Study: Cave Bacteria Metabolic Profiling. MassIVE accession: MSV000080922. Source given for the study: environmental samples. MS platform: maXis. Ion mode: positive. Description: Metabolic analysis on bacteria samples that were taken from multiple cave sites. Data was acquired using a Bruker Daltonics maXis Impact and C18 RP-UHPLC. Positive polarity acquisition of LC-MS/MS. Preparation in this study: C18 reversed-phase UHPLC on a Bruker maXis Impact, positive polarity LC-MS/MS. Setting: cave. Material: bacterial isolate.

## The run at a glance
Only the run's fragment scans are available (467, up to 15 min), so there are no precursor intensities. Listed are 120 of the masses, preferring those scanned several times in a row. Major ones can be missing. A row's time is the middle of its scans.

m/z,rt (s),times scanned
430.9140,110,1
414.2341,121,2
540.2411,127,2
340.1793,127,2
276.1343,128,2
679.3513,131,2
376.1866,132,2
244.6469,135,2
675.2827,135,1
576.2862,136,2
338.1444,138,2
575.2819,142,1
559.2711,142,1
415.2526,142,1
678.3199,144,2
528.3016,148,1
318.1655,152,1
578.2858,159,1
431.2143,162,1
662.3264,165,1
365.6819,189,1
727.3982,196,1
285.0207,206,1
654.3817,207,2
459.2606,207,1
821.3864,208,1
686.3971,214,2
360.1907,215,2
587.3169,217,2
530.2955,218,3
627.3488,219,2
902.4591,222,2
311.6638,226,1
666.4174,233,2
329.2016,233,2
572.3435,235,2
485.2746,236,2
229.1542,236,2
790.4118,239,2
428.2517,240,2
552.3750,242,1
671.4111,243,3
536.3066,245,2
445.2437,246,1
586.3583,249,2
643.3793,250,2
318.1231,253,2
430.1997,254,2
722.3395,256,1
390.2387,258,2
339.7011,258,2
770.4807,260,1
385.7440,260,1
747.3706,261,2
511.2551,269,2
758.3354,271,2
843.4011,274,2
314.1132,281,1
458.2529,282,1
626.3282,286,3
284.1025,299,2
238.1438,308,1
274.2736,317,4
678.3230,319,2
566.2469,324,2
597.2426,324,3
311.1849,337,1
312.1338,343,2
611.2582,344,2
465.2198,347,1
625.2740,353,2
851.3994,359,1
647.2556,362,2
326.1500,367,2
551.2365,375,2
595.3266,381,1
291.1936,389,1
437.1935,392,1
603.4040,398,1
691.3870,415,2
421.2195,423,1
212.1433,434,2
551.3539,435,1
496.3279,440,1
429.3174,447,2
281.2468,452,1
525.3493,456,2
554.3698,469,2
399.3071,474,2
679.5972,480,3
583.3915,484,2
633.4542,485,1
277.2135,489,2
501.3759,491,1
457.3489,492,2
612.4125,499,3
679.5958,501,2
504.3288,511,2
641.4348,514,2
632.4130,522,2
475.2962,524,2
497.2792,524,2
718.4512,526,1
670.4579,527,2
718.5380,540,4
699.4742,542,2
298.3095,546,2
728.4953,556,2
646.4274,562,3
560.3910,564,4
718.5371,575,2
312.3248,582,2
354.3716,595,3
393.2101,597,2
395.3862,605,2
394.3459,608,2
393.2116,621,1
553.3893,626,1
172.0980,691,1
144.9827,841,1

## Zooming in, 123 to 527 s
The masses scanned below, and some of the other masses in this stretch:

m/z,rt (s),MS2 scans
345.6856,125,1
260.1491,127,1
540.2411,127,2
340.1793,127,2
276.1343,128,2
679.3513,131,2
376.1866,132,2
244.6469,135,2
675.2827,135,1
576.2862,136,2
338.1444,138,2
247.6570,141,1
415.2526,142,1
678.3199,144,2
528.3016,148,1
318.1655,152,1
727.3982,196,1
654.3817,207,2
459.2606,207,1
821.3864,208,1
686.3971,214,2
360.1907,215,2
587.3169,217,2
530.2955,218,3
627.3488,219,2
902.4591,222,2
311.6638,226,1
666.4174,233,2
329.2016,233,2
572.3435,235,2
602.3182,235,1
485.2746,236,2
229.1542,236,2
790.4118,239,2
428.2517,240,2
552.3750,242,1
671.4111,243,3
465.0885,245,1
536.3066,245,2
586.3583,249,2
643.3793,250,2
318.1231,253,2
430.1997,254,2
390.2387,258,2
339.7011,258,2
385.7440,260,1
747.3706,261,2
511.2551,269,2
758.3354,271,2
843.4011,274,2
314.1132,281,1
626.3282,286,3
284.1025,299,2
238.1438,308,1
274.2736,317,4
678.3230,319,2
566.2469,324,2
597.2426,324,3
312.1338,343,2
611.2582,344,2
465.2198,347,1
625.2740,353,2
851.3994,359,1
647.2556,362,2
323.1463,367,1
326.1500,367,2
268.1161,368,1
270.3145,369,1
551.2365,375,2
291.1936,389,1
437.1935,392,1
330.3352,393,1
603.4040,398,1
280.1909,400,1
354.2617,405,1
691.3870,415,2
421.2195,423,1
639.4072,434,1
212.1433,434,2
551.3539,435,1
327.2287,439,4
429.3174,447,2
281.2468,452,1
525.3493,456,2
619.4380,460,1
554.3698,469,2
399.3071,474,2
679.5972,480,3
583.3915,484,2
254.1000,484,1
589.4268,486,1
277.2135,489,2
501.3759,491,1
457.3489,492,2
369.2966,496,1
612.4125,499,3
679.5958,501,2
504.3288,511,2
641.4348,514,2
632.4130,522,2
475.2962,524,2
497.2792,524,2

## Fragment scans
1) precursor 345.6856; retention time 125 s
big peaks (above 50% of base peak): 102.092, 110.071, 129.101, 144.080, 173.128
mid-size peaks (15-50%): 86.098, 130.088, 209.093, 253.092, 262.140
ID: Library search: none. No formula scored well. Fragments with one fitting formula: 86.098 C5H12N+. Often a marker: 86.098 (leucine or isoleucine immonium); isomers are possible.

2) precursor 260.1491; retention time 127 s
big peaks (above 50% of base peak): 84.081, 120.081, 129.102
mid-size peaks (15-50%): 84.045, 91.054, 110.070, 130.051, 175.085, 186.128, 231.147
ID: [M+H]+ of C13H17N5O; a weak lead is 1,N6-Hydroxy-epoxyoctenal-adenine, CCCCCC(O)c1cnc2c3[nH]cnc3ncn12 or something close to it. The call may need more than this one scan.
Peak assignments:
- 129.102 C6H13N2O+ loss of C7H5N3
- 120.081 C8H10N+ loss of C5H8N4O
- 110.070 C5H8N3+ loss of C8H10N2O
- 91.054 C7H7+ loss of C6H11N5O
- 84.081 C5H10N+ loss of C8H8N4O
- 84.045 C4H6NO+ loss of C9H12N4
Chance of each structure for C13H17N5O [M+H]+:
- 1,N6-Hydroxy-epoxyoctenal-adenine, CCCCCC(O)c1cnc2c3[nH]cnc3ncn12: 0.38
- not listed: 0.62

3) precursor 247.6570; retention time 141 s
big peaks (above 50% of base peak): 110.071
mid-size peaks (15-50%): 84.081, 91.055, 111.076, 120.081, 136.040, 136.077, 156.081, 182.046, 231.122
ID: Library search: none. No formula scored well.

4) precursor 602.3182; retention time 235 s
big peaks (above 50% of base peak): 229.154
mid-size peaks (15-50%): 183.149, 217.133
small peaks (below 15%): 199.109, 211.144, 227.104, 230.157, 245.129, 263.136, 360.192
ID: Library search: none. No formula scored well.

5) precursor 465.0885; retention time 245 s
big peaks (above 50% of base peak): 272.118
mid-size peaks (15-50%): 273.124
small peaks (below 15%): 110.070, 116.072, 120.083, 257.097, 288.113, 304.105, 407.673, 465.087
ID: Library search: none. Tentative formulas, best first: C19H21N4O6S2+ 0.12.

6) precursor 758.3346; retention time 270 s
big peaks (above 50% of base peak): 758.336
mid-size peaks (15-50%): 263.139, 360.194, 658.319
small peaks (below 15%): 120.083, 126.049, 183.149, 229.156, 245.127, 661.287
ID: Tentative composition C38H49N5NaO10+. This ion alone may not settle the call.
Peak assignments:
- 758.336 C38H49N5NaO10+ precursor
- 120.083 C8H10N+

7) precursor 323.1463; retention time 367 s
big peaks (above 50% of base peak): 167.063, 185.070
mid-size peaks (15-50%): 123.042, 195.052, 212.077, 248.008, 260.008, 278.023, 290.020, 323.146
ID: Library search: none. No formula scored well.

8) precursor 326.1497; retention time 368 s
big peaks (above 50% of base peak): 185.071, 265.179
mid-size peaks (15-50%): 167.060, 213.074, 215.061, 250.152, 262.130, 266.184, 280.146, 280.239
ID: Tentative composition C18H20N3O3+. This scan alone may not settle the call. Some main peaks are unassigned, so the spectrum may be mixed.

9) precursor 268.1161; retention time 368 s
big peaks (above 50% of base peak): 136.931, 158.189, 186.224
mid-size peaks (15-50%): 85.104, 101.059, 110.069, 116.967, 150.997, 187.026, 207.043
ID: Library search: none. No formula scored well.

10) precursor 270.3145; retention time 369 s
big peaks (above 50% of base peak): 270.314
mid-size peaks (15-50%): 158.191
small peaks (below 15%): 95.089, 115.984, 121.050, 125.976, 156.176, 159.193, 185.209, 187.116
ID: Tentative composition C18H40N+.

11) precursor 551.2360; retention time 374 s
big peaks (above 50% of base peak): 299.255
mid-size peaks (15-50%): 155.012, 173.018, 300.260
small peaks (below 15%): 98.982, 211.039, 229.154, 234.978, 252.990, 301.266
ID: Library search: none. No formula scored well.

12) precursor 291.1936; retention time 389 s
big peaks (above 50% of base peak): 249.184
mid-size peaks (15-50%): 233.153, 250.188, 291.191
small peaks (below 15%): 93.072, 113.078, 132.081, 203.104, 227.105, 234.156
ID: Composition C18H27O3+; not identified further. This scan alone may not settle the call.

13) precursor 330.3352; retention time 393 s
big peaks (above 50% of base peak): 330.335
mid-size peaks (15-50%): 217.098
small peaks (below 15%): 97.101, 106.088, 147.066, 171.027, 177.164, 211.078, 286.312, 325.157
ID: Tentative composition C20H44NO2+. This scan alone may not settle the call.

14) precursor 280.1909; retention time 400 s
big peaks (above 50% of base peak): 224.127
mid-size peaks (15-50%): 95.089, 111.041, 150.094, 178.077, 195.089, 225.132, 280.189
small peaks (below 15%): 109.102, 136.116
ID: Composition C16H26NO3+; not identified further. Some main peaks are unassigned, so the spectrum may be mixed.

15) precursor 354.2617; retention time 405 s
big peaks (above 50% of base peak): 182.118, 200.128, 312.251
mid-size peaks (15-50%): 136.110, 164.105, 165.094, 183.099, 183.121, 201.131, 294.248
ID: Tentative composition C20H36NO4+.

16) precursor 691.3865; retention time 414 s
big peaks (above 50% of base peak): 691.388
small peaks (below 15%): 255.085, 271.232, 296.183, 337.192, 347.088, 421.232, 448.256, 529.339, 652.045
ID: Tentative composition C32H60NaO14+. This ion alone may not settle the call.

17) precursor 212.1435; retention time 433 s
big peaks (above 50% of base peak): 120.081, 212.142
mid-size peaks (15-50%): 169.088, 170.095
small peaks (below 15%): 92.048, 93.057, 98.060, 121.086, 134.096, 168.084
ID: C15H18N+; most likely C15H17N as [M+H]+. No structure assigned.
Peak assignments:
- 212.142 C15H18N+ precursor
- 170.095 C12H12N+ loss of C3H6
- 134.096 C9H12N+ loss of C6H6
- 120.081 C8H10N+ loss of C7H8
- 92.048 C6H6N+ loss of C9H12
Chance of each structure for C15H17N [M+H]+:
- N-phenyl-4-propan-2-ylaniline, CC(C)c1ccc(Nc2ccccc2)cc1: 0.29
- N-phenyl-3-propan-2-ylaniline, CC(C)c1cccc(Nc2ccccc2)c1: 0.10
- not listed: 0.61

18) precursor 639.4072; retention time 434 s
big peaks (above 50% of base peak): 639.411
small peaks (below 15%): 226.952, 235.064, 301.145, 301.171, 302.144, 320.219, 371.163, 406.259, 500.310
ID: Tentative composition C33H60NaO10+. This ion alone may not settle the call.

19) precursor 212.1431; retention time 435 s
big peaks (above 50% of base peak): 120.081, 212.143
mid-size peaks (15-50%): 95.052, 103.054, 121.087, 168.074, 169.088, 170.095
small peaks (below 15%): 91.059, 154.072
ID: C15H18N+; most likely C15H17N as [M+H]+. No structure assigned.
Peak assignments:
- 212.143 C15H18N+ precursor
- 170.095 C12H12N+ loss of C3H6
- 120.081 C8H10N+ loss of C7H8
- 103.054 C8H7+ loss of C7H11N
Chance of each structure for C15H17N [M+H]+:
- N-phenyl-4-propan-2-ylaniline, CC(C)c1ccc(Nc2ccccc2)cc1: 0.20
- N-phenyl-3-propan-2-ylaniline, CC(C)c1cccc(Nc2ccccc2)c1: 0.03
- not listed: 0.77

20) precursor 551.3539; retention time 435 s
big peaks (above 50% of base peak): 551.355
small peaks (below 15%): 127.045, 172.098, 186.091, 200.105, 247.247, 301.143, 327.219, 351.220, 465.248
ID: Tentative composition C29H52NaO8+. This ion alone may not settle the call.

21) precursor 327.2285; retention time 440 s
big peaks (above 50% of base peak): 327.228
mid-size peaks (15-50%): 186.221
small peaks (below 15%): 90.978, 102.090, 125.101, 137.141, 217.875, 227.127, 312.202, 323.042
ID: Composition C20H32NaO2+; not identified further. This ion alone may not settle the call.

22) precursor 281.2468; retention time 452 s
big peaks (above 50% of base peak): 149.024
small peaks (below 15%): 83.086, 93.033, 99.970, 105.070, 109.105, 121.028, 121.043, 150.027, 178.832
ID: Tentative composition C18H33O2+. This scan alone may not settle the call. Some main peaks are unassigned, so the spectrum may be mixed.

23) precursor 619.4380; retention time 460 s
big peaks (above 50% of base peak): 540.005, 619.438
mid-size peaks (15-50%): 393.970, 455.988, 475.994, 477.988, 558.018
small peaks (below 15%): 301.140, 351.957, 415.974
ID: Tentative composition C31H64NaO10+. This ion alone may not settle the call. Some main peaks are unassigned, so the spectrum may be mixed.

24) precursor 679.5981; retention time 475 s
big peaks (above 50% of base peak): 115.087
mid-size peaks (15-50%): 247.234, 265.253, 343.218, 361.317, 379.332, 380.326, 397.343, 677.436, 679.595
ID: Tentative composition C41H79N2O5+.
Peak assignments:
- 679.595 C41H79N2O5+ precursor
- 397.343 C23H45N2O3+
- 379.332 C23H43N2O2+
- 265.253 C18H33O+
- 115.087 C5H11N2O+
Chance of each structure:
- CCCCCCCCC=CCCCCCCCC(=O)OC(CCCCCCCCC)CCCCCCCC(=O)NC(CCCN)C(=O)O as [M+H]+: 0.14
- CCCCCCCCCCCCCCCC(O)CC(=O)OC(CCCCCCCCCCCCCCC)CC(=O)NC(CCCN)C(=O)O as [M+H-H2O]+: 0.05
- not listed: 0.81

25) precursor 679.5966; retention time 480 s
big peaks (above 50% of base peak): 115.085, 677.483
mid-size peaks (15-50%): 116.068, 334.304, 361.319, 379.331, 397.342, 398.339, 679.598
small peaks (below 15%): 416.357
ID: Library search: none. No formula scored well. Fragments with one fitting formula: 115.085 C5H11N2O+.

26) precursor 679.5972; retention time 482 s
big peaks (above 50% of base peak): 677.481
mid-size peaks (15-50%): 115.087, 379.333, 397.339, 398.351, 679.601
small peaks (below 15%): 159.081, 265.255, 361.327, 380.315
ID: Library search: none. No formula scored well. Fragments with one fitting formula: 115.087 C5H11N2O+.

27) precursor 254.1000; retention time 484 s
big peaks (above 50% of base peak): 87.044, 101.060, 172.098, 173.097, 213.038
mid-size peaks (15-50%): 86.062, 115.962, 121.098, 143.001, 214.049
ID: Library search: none. Tentative formulas, best first: C12H16NO5+ 0.08. Fragments with one fitting formula: 87.044 C4H7O2+, 86.062 C4H8NO+.

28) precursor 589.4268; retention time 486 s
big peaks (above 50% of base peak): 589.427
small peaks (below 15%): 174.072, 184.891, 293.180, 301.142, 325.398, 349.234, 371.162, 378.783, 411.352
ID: Tentative composition C30H62NaO9+. This ion alone may not settle the call.

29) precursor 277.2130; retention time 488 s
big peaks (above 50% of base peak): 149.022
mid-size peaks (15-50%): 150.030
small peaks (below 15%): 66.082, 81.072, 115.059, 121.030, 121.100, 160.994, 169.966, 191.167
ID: Tentative composition C16H30NaO2+. This ion alone may not settle the call. Some main peaks are unassigned, so the spectrum may be mixed.

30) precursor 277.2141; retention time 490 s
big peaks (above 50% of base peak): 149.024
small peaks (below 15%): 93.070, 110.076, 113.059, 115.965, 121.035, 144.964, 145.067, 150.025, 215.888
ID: Tentative composition C16H30NaO2+. This ion alone may not settle the call. Some main peaks are unassigned, so the spectrum may be mixed.

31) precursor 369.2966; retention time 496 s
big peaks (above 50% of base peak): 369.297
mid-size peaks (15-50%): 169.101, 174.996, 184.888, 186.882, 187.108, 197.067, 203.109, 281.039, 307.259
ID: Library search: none. No formula scored well.

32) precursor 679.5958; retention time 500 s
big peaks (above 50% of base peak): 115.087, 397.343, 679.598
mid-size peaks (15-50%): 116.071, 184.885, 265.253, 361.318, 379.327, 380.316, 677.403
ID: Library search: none. No formula scored well. Fragments with one fitting formula: 116.071 C5H10NO2+, 115.087 C5H11N2O+.

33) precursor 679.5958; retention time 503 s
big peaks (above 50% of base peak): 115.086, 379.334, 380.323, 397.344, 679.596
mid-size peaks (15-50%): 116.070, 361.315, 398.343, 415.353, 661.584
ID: Tentative composition C41H79N2O5+.
Peak assignments:
- 679.596 C41H79N2O5+ precursor
- 661.584 C41H77N2O4+ loss of H2O
- 415.353 C23H47N2O4+
- 397.344 C23H45N2O3+
- 379.334 C23H43N2O2+
- 361.315 C24H41O2+
- 116.070 C5H10NO2+
- 115.086 C5H11N2O+

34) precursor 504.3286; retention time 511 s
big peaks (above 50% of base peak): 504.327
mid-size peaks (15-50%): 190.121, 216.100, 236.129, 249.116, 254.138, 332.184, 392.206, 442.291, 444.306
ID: C27H47NNaO6+; most likely C27H47NO6 as [M+Na]+. No structure assigned. This scan alone may not settle the call.
Peak assignments:
- 444.306 C25H43NNaO4+ loss of C2H4O2
- 392.206 C19H31NNaO6+ loss of C8H16
- 332.184 C17H27NNaO4+ loss of C10H20O2
- 236.129 C13H18NO3+

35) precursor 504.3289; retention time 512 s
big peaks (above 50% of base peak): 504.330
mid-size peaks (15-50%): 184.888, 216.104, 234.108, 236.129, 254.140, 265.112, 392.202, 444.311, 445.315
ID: C27H47NNaO6+; most likely C27H47NO6 as [M+Na]+. No structure assigned. This scan alone may not settle the call.
Peak assignments:
- 504.330 C27H47NNaO6+ precursor
- 392.202 C19H31NNaO6+ loss of C8H16
- 254.140 C13H20NO4+
- 234.108 C11H17NNaO3+
- 216.104 C13H14NO2+

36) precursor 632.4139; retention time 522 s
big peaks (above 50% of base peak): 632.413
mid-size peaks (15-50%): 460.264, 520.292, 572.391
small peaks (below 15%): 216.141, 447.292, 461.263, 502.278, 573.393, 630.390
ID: Tentative composition C34H59NNaO8+. This scan alone may not settle the call.
Peak assignments:
- 632.413 C34H59NNaO8+ precursor
- 572.391 C32H55NNaO6+ loss of C2H4O2
- 520.292 C26H43NNaO8+ loss of C8H16
- 502.278 C26H41NNaO7+ loss of C8H18O
- 460.264 C24H39NNaO6+ loss of C10H20O2

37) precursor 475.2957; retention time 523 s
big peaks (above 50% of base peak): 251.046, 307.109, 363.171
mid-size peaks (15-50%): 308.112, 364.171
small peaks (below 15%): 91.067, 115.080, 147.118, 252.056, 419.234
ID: C28H44O4P+; most likely C28H43O4P as [M+H]+. No structure assigned. Likely class: Organic phosphoric acids and derivatives.
Peak assignments:
- 419.234 C24H36O4P+ loss of C4H8
- 363.171 C20H28O4P+ loss of C8H16
- 307.109 C16H20O4P+ loss of C12H24
- 251.046 C12H12O4P+
- 147.118 C11H15+

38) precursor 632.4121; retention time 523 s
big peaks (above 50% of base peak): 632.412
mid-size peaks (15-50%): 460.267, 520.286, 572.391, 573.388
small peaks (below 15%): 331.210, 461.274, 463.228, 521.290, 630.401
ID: Tentative composition C34H59NNaO8+. This scan alone may not settle the call.
Peak assignments:
- 632.412 C34H59NNaO8+ precursor
- 572.391 C32H55NNaO6+ loss of C2H4O2
- 520.286 C26H43NNaO8+ loss of C8H16
- 463.228 C23H36NaO8+ loss of C11H23N
- 460.267 C24H39NNaO6+ loss of C10H20O2

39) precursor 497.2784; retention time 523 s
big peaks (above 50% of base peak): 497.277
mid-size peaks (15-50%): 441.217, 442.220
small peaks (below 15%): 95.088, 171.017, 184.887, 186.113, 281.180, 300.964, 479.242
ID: Appears at about the same time as scan 37, and together they fit one molecule, C28H43O4P, as [M+H]+ there and [M+Na]+ here. That would make the ion C28H43NaO4P+.

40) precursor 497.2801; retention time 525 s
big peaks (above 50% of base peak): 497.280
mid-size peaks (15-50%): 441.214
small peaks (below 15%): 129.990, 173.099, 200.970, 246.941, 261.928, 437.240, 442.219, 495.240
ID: Elutes with scan 37, and together they fit one molecule, C28H43O4P, as [M+H]+ there and [M+Na]+ here. The ion is then C28H43NaO4P+.

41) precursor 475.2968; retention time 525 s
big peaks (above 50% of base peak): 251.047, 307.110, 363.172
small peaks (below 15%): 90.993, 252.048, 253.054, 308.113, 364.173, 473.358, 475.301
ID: C28H44O4P+; most likely C28H43O4P as [M+H]+. No structure assigned. Likely class: Organic phosphoric acids and derivatives.
Peak assignments:
- 475.301 C28H44O4P+ precursor
- 363.172 C20H28O4P+ loss of C8H16
- 307.110 C16H20O4P+ loss of C12H24

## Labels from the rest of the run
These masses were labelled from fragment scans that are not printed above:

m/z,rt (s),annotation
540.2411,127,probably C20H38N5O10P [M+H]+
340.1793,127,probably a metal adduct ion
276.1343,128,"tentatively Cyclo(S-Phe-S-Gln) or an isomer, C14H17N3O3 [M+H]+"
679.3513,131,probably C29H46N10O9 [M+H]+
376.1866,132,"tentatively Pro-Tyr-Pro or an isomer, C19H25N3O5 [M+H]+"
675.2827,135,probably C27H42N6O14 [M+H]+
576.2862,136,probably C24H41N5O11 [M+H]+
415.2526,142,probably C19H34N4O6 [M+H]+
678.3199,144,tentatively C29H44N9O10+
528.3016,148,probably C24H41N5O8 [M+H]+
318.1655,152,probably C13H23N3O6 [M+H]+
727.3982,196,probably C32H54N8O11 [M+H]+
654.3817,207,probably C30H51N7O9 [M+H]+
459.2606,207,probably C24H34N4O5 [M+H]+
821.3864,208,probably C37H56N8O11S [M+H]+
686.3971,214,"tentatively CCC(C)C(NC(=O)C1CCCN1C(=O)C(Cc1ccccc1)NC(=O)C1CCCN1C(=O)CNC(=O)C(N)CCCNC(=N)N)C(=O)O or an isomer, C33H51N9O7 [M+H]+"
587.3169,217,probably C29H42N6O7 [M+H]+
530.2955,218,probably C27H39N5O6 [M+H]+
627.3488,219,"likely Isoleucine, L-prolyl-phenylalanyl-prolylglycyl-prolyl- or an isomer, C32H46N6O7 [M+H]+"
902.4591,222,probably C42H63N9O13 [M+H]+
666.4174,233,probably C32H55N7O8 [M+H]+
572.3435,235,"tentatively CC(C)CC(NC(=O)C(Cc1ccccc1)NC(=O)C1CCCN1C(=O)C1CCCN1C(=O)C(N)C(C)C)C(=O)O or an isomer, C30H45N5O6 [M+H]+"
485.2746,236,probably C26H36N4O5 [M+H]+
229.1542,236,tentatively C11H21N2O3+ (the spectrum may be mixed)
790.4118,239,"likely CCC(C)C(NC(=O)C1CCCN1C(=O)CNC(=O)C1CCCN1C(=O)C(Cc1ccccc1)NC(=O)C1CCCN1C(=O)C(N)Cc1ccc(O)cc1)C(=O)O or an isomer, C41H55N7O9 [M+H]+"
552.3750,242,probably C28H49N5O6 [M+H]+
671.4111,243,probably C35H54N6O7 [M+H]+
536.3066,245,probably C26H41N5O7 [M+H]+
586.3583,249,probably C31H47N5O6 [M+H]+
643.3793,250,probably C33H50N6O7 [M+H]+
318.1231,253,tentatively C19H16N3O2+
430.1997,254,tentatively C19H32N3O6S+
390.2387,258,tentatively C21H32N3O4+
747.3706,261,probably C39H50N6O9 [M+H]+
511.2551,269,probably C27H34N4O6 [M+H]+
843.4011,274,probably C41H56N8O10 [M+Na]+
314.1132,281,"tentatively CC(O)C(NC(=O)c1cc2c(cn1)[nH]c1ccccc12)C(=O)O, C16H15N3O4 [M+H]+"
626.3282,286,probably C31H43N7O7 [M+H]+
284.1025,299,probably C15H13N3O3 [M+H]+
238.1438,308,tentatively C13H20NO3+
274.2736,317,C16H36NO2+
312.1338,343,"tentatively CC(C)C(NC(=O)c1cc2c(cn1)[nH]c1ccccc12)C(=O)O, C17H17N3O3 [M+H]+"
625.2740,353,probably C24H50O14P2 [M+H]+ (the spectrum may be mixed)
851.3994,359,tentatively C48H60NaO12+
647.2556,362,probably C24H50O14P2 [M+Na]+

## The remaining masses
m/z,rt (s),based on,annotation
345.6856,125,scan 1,unassigned
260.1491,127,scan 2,"tentatively 1,N6-Hydroxy-epoxyoctenal-adenine or an isomer, C13H17N5O [M+H]+"
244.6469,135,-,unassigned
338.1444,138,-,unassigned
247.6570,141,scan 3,unassigned
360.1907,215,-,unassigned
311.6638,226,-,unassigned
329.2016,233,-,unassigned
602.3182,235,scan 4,unassigned
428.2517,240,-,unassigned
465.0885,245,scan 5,unassigned
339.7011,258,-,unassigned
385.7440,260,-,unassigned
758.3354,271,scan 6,tentatively C38H49N5NaO10+
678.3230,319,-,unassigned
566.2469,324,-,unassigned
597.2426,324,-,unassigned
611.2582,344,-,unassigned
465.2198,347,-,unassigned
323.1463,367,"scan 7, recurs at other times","unassigned (perhaps background, or a peak's tail)"
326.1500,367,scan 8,tentatively C18H20N3O3+ (the spectrum may be mixed)
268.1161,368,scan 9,unassigned
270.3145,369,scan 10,tentatively C18H40N+
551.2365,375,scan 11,unassigned
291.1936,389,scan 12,probably C18H27O3+
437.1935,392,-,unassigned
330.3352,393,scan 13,tentatively C20H44NO2+
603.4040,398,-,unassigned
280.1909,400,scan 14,probably C16H26NO3+ (the spectrum may be mixed)
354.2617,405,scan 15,tentatively C20H36NO4+
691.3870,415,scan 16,tentatively C32H60NaO14+
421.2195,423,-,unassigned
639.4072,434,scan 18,tentatively C33H60NaO10+
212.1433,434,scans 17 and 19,probably C15H17N [M+H]+
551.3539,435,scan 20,tentatively C29H52NaO8+
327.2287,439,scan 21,probably C20H32NaO2+
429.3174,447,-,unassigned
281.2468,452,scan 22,tentatively C18H33O2+ (the spectrum may be mixed)
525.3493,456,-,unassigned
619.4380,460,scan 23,tentatively C31H64NaO10+ (the spectrum may be mixed)
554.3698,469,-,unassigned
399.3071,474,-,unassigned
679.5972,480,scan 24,tentatively C41H79N2O5+
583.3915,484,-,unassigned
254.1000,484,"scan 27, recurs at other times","unassigned (perhaps background, or a peak's tail)"
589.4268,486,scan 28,tentatively C30H62NaO9+
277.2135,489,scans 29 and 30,tentatively C16H30NaO2+ (the spectrum may be mixed)
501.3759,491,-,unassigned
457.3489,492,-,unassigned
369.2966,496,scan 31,unassigned
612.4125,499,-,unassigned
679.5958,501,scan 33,tentatively C41H79N2O5+
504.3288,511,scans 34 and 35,probably C27H47NO6 [M+Na]+
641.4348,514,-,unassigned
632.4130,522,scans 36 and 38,tentatively C34H59NNaO8+
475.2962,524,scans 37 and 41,probably C28H43O4P [M+H]+
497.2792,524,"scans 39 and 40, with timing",probably [M+Na]+ of the molecule that gives 475.2962 (C28H43O4P)

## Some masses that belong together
- At 524 s, 2 masses probably come from one molecule, C28H43O4P: 475.2962 [M+H]+ and 497.2792 [M+Na]+.